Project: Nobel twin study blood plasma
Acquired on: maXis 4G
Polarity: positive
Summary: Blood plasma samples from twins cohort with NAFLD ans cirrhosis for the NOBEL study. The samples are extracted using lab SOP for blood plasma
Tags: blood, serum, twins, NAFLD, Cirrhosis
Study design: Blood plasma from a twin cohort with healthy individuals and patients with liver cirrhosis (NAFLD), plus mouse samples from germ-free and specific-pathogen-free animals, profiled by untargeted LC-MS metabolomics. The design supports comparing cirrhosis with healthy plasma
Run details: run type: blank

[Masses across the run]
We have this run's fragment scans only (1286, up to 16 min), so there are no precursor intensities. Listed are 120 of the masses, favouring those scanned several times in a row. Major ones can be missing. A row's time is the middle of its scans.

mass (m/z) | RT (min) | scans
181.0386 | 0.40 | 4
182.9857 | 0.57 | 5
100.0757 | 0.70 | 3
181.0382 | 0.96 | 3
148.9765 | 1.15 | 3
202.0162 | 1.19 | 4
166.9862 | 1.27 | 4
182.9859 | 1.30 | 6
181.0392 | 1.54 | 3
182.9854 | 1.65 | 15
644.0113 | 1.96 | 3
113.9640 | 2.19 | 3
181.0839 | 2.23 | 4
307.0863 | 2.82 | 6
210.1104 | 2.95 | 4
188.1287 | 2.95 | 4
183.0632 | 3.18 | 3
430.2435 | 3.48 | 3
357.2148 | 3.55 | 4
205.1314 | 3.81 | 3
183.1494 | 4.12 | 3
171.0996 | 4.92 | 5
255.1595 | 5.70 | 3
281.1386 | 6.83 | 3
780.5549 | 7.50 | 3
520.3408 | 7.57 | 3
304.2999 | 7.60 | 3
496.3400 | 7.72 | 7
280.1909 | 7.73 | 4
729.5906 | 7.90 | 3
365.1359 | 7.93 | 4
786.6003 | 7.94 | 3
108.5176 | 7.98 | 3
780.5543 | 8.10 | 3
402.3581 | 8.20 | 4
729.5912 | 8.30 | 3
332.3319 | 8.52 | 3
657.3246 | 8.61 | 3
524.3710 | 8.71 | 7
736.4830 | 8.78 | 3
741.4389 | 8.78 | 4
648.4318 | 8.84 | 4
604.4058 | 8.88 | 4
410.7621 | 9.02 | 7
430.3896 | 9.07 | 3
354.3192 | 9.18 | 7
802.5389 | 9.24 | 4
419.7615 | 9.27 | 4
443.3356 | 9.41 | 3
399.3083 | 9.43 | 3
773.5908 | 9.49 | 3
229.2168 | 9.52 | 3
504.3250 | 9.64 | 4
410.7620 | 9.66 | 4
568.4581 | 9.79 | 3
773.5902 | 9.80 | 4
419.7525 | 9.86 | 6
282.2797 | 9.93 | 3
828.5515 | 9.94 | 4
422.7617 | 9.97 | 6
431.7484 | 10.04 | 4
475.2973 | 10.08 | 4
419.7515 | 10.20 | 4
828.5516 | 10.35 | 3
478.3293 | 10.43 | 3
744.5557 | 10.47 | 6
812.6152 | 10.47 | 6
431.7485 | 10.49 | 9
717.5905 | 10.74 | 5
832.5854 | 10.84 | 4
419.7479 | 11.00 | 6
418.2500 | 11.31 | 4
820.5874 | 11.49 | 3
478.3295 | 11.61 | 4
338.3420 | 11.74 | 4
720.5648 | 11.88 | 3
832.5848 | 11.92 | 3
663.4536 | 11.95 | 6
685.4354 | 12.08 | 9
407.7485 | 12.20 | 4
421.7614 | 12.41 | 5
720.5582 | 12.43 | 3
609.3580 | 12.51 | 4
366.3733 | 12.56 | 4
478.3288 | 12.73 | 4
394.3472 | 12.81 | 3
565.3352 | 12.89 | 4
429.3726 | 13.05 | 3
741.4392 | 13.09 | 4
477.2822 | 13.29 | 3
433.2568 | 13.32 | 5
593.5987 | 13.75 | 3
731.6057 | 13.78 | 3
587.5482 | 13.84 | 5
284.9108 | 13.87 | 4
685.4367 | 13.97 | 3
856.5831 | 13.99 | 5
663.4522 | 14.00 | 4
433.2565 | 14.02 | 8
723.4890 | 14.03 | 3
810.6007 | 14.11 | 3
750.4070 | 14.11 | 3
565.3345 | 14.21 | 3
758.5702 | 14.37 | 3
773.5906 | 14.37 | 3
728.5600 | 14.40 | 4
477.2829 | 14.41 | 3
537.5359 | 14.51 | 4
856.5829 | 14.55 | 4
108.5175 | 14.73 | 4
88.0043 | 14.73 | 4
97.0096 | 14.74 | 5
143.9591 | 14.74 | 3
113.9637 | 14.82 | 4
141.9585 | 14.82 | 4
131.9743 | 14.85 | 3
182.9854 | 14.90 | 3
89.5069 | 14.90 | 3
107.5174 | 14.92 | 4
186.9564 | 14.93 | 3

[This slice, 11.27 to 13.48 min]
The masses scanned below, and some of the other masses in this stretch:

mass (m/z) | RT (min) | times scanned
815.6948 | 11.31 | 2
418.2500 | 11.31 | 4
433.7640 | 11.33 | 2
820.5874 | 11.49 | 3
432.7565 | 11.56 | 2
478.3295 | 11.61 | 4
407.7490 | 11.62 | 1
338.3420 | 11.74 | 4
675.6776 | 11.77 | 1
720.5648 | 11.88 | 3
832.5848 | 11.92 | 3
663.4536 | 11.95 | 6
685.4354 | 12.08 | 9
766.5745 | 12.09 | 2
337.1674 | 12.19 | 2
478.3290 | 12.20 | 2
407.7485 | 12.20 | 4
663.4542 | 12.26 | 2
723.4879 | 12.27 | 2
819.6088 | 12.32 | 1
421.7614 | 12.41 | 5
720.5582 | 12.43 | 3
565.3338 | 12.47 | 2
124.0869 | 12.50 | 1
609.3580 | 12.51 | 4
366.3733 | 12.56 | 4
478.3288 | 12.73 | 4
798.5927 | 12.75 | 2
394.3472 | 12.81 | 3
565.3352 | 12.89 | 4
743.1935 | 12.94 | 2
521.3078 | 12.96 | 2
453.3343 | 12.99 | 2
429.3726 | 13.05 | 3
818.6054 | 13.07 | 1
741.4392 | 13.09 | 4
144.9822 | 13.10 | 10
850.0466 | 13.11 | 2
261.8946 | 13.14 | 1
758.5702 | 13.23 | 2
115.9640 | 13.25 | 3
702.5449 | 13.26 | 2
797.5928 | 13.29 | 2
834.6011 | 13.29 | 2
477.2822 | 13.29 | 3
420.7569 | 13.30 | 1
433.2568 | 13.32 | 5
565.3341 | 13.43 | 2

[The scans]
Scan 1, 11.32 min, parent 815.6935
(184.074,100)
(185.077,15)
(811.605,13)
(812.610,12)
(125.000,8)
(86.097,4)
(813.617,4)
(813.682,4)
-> Probably SM 42:2;O2, C47H93N2O6P, as [M+H]+. What was isolated is the M+2 isotope of that ion. Estimated probability 0.74.

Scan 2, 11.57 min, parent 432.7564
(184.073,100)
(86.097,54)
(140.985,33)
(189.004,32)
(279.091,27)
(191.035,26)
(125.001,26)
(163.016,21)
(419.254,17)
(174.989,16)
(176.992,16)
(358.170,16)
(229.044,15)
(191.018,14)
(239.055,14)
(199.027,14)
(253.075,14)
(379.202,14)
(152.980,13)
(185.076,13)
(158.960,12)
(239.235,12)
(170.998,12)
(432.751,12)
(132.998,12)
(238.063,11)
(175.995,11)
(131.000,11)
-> Formula: undetermined. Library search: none.

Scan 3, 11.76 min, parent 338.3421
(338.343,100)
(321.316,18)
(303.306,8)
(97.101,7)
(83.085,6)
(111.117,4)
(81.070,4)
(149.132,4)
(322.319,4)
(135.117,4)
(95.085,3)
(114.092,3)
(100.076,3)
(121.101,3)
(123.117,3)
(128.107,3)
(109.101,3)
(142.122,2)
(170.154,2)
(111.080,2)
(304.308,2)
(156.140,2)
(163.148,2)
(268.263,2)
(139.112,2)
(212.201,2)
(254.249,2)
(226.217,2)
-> C22H43NO, seen as [M+H]+: FA 22:1 amide. (fatty acid amide).
Annotated peaks: 338.343 C22H44NO+ precursor | 321.316 C22H41O+ | 303.306 C22H39+ | 268.263 C17H34NO+ | 254.249 C16H32NO+ | 226.217 C14H28NO+ | 212.201 C13H26NO+ | 170.154 C10H20NO+ | 163.148 C12H19+ | 149.132 C11H17+ | 142.122 C8H16NO+ | 139.112 C9H15O+ | 135.117 C10H15+ | 128.107 C7H14NO+ | 123.117 C9H15+ | 121.101 C9H13+ | 114.092 C6H12NO+ | 111.117 C8H15+ | 111.080 C7H11O+ | 109.101 C8H13+ | 100.076 C5H10NO+ | 97.101 C7H13+ | 95.085 C7H11+ | 83.085 C6H11+ | 81.070 C6H9+

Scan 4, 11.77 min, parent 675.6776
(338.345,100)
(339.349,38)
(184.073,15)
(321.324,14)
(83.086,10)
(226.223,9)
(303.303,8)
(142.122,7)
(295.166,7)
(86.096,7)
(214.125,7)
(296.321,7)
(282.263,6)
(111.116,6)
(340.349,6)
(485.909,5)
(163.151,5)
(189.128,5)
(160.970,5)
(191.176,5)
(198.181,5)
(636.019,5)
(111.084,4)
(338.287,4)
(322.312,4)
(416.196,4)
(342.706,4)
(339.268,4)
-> Comes out with scan 3, and together they fit one molecule, C22H43NO, as [M+H]+ there and [2M+H]+ here. So this ion is probably C44H87N2O2+.

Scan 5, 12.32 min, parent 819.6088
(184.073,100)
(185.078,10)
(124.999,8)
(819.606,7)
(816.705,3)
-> Probably PC O-40:7, C48H84NO7P, as [M+H]+. What was isolated is the M+1 isotope of that ion. Estimated probability 0.76.

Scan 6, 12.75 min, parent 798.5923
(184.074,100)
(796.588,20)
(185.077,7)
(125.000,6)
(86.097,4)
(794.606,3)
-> Best ion formula, uncertain: C45H83NO8P+.

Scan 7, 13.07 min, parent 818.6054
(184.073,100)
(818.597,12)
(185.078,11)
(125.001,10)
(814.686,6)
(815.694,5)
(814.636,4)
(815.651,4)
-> Lipid: PC O-40:7 (C48H84NO7P, [M+H]+). Sum composition; the individual chains are not resolved.
Annotated peaks: 818.597 C48H85NO7P+ precursor | 125.001 C2H6O4P+

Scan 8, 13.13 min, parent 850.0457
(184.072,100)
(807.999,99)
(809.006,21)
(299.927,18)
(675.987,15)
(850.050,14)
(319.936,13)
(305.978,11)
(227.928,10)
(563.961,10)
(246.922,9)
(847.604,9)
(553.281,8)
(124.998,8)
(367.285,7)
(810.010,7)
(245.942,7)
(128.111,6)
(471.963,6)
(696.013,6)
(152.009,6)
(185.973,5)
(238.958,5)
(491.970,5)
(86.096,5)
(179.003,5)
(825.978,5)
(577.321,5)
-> Mass differences fit C3H6 to 807.999. Formula: undetermined. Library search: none.

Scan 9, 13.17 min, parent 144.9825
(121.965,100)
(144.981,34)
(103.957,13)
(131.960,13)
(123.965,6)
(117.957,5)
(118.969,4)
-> Reads as inorganic or metal-containing ion. Estimated probability 0.80.

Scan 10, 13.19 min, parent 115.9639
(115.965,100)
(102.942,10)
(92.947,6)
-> Reads as inorganic or metal-containing ion. A better scan would help confirm this. Estimated probability 0.78.

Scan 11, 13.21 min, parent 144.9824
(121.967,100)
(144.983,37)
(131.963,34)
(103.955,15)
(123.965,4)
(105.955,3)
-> Reads as inorganic or metal-containing ion. Estimated probability 0.80.

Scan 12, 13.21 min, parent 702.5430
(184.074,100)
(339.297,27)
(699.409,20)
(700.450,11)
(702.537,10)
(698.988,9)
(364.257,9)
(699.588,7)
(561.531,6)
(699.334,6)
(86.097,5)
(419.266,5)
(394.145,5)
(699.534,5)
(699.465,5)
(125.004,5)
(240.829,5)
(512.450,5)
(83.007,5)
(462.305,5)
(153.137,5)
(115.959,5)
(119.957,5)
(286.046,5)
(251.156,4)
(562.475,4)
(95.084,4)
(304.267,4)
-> Composition C39H77NO7P+; not identified further. Estimated probability 0.92. Class: Glycerophospholipids.
Annotated peaks: 702.537 C39H77NO7P+ precursor | 86.097 C5H12N+

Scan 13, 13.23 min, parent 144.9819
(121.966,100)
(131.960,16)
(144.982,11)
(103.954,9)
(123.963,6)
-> Reads as inorganic or metal-containing ion. Estimated probability 0.80.

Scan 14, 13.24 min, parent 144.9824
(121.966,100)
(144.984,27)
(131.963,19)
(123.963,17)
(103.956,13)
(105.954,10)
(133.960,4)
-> Reads as inorganic or metal-containing ion. Estimated probability 0.80.

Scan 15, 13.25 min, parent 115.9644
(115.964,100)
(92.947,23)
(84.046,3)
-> Reads as inorganic or metal-containing ion. A better scan would help confirm this. Estimated probability 0.78.

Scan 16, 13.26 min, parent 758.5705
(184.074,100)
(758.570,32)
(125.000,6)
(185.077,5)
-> Tentatively the lipid PC 34:2 (C42H80NO8P, [M+H]+). Estimated probability 0.54.
Annotated peaks: 758.570 C42H81NO8P+ precursor | 125.000 C2H6O4P+

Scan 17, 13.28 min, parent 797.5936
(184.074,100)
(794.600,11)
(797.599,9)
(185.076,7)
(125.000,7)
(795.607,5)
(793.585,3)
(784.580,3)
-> Best ion formula, uncertain: C45H83NO8P+.

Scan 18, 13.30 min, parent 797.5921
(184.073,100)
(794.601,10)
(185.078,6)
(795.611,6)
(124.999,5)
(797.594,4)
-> Best ion formula, uncertain: C45H83NO8P+.

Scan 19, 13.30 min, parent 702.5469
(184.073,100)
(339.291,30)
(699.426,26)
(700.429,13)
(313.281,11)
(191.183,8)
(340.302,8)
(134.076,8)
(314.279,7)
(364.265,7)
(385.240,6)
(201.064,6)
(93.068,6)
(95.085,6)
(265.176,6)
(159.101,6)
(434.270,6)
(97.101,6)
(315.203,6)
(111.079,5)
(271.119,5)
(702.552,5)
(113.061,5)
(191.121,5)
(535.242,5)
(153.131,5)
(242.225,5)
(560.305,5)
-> Best ion formula, uncertain: C39H77NO7P+. A better scan would help confirm this. Estimated probability 0.72.
Annotated peaks: 364.265 C25H34NO+ | 340.302 C24H38N+ | 159.101 C8H15O3+ | 97.101 C7H13+ | 95.085 C7H11+

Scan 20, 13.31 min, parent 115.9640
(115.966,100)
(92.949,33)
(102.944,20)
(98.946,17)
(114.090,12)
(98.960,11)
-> Reads as inorganic or metal-containing ion. Estimated probability 0.65.

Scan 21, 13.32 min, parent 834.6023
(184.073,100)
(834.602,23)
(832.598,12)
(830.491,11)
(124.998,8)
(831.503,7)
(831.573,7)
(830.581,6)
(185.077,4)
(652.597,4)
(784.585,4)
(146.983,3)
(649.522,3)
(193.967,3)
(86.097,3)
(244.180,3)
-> Probably PC 40:6, C48H84NO8P, as [M+H]+. Estimated probability 0.86.

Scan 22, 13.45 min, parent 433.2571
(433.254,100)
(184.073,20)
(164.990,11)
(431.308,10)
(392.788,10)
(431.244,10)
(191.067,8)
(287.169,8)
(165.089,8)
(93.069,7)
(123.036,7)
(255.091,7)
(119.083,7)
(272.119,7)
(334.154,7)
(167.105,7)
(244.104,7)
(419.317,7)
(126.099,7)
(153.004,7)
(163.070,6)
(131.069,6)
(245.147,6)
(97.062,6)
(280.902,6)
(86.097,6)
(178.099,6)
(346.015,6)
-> Formula: undetermined. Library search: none.

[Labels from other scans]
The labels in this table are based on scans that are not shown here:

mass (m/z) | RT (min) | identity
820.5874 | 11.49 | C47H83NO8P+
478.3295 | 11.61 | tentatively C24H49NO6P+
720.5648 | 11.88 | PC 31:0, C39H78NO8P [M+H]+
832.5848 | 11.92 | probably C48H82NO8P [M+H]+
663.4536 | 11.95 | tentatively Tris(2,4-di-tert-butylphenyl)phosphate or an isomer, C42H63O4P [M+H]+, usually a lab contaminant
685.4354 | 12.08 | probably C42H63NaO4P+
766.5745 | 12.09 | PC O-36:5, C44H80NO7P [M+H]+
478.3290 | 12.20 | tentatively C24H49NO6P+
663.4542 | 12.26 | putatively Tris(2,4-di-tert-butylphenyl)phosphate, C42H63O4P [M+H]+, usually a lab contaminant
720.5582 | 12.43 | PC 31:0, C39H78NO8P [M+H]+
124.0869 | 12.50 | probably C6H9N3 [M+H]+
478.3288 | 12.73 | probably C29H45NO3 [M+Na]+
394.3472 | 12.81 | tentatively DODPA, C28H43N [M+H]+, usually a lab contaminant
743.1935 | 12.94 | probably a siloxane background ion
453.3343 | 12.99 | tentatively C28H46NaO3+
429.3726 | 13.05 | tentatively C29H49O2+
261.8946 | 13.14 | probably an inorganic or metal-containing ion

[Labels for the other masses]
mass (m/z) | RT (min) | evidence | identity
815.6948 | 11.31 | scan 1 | perhaps an isotope peak of C47H94N2O6P+
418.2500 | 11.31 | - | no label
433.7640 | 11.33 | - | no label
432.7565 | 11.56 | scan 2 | no label
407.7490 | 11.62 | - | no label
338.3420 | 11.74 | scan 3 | putatively FA 22:1 amide, C22H43NO [M+H]+, usually a lab contaminant
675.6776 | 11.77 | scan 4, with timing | probably [2M+H]+ of the molecule that gives 338.3420 (putatively FA 22:1 amide), usually a lab contaminant
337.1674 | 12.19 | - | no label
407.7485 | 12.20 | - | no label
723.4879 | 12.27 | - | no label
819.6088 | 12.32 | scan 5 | perhaps an isotope peak of C48H85NO7P+
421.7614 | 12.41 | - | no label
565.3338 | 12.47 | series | probably an ethoxylated polymer, one of a series 44.026 Da apart in neutral mass
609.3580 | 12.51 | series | probably an ethoxylated polymer, one of a series 44.026 Da apart in neutral mass
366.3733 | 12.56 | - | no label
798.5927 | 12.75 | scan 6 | perhaps an isotope peak of C45H83NO8P+
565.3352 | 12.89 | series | probably an ethoxylated polymer, one of a series 44.026 Da apart in neutral mass
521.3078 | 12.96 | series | probably an ethoxylated polymer, one of a series 44.026 Da apart in neutral mass
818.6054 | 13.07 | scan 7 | PC O-40:7, C48H84NO7P [M+H]+
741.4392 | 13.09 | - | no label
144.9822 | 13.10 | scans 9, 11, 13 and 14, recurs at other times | probably an inorganic or metal-containing ion (perhaps background, or a peak's tail)
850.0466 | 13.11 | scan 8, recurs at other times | no label (perhaps background, or a peak's tail)
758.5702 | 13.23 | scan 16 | tentatively PC 34:2, C42H80NO8P [M+H]+
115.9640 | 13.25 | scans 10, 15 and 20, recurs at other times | probably an inorganic or metal-containing ion (perhaps background, or a peak's tail)
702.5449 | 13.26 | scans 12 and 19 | C39H77NO7P+
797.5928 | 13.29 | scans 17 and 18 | perhaps an isotope peak of C45H83NO8P+
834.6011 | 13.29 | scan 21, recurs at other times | likely PC 40:6, C48H84NO8P [M+H]+ (perhaps background, or a peak's tail)
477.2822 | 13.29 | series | probably an ethoxylated polymer, one of a series 44.026 Da apart in neutral mass
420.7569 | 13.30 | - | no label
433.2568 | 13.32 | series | probably an ethoxylated polymer, one of a series 44.026 Da apart in neutral mass
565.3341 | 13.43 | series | probably an ethoxylated polymer, one of a series 44.026 Da apart in neutral mass

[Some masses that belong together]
- At 11.74 min, 2 masses probably come from one molecule, putatively FA 22:1 amide (C22H43NO), usually a lab contaminant: 338.3420 [M+H]+ and 675.6776 [2M+H]+.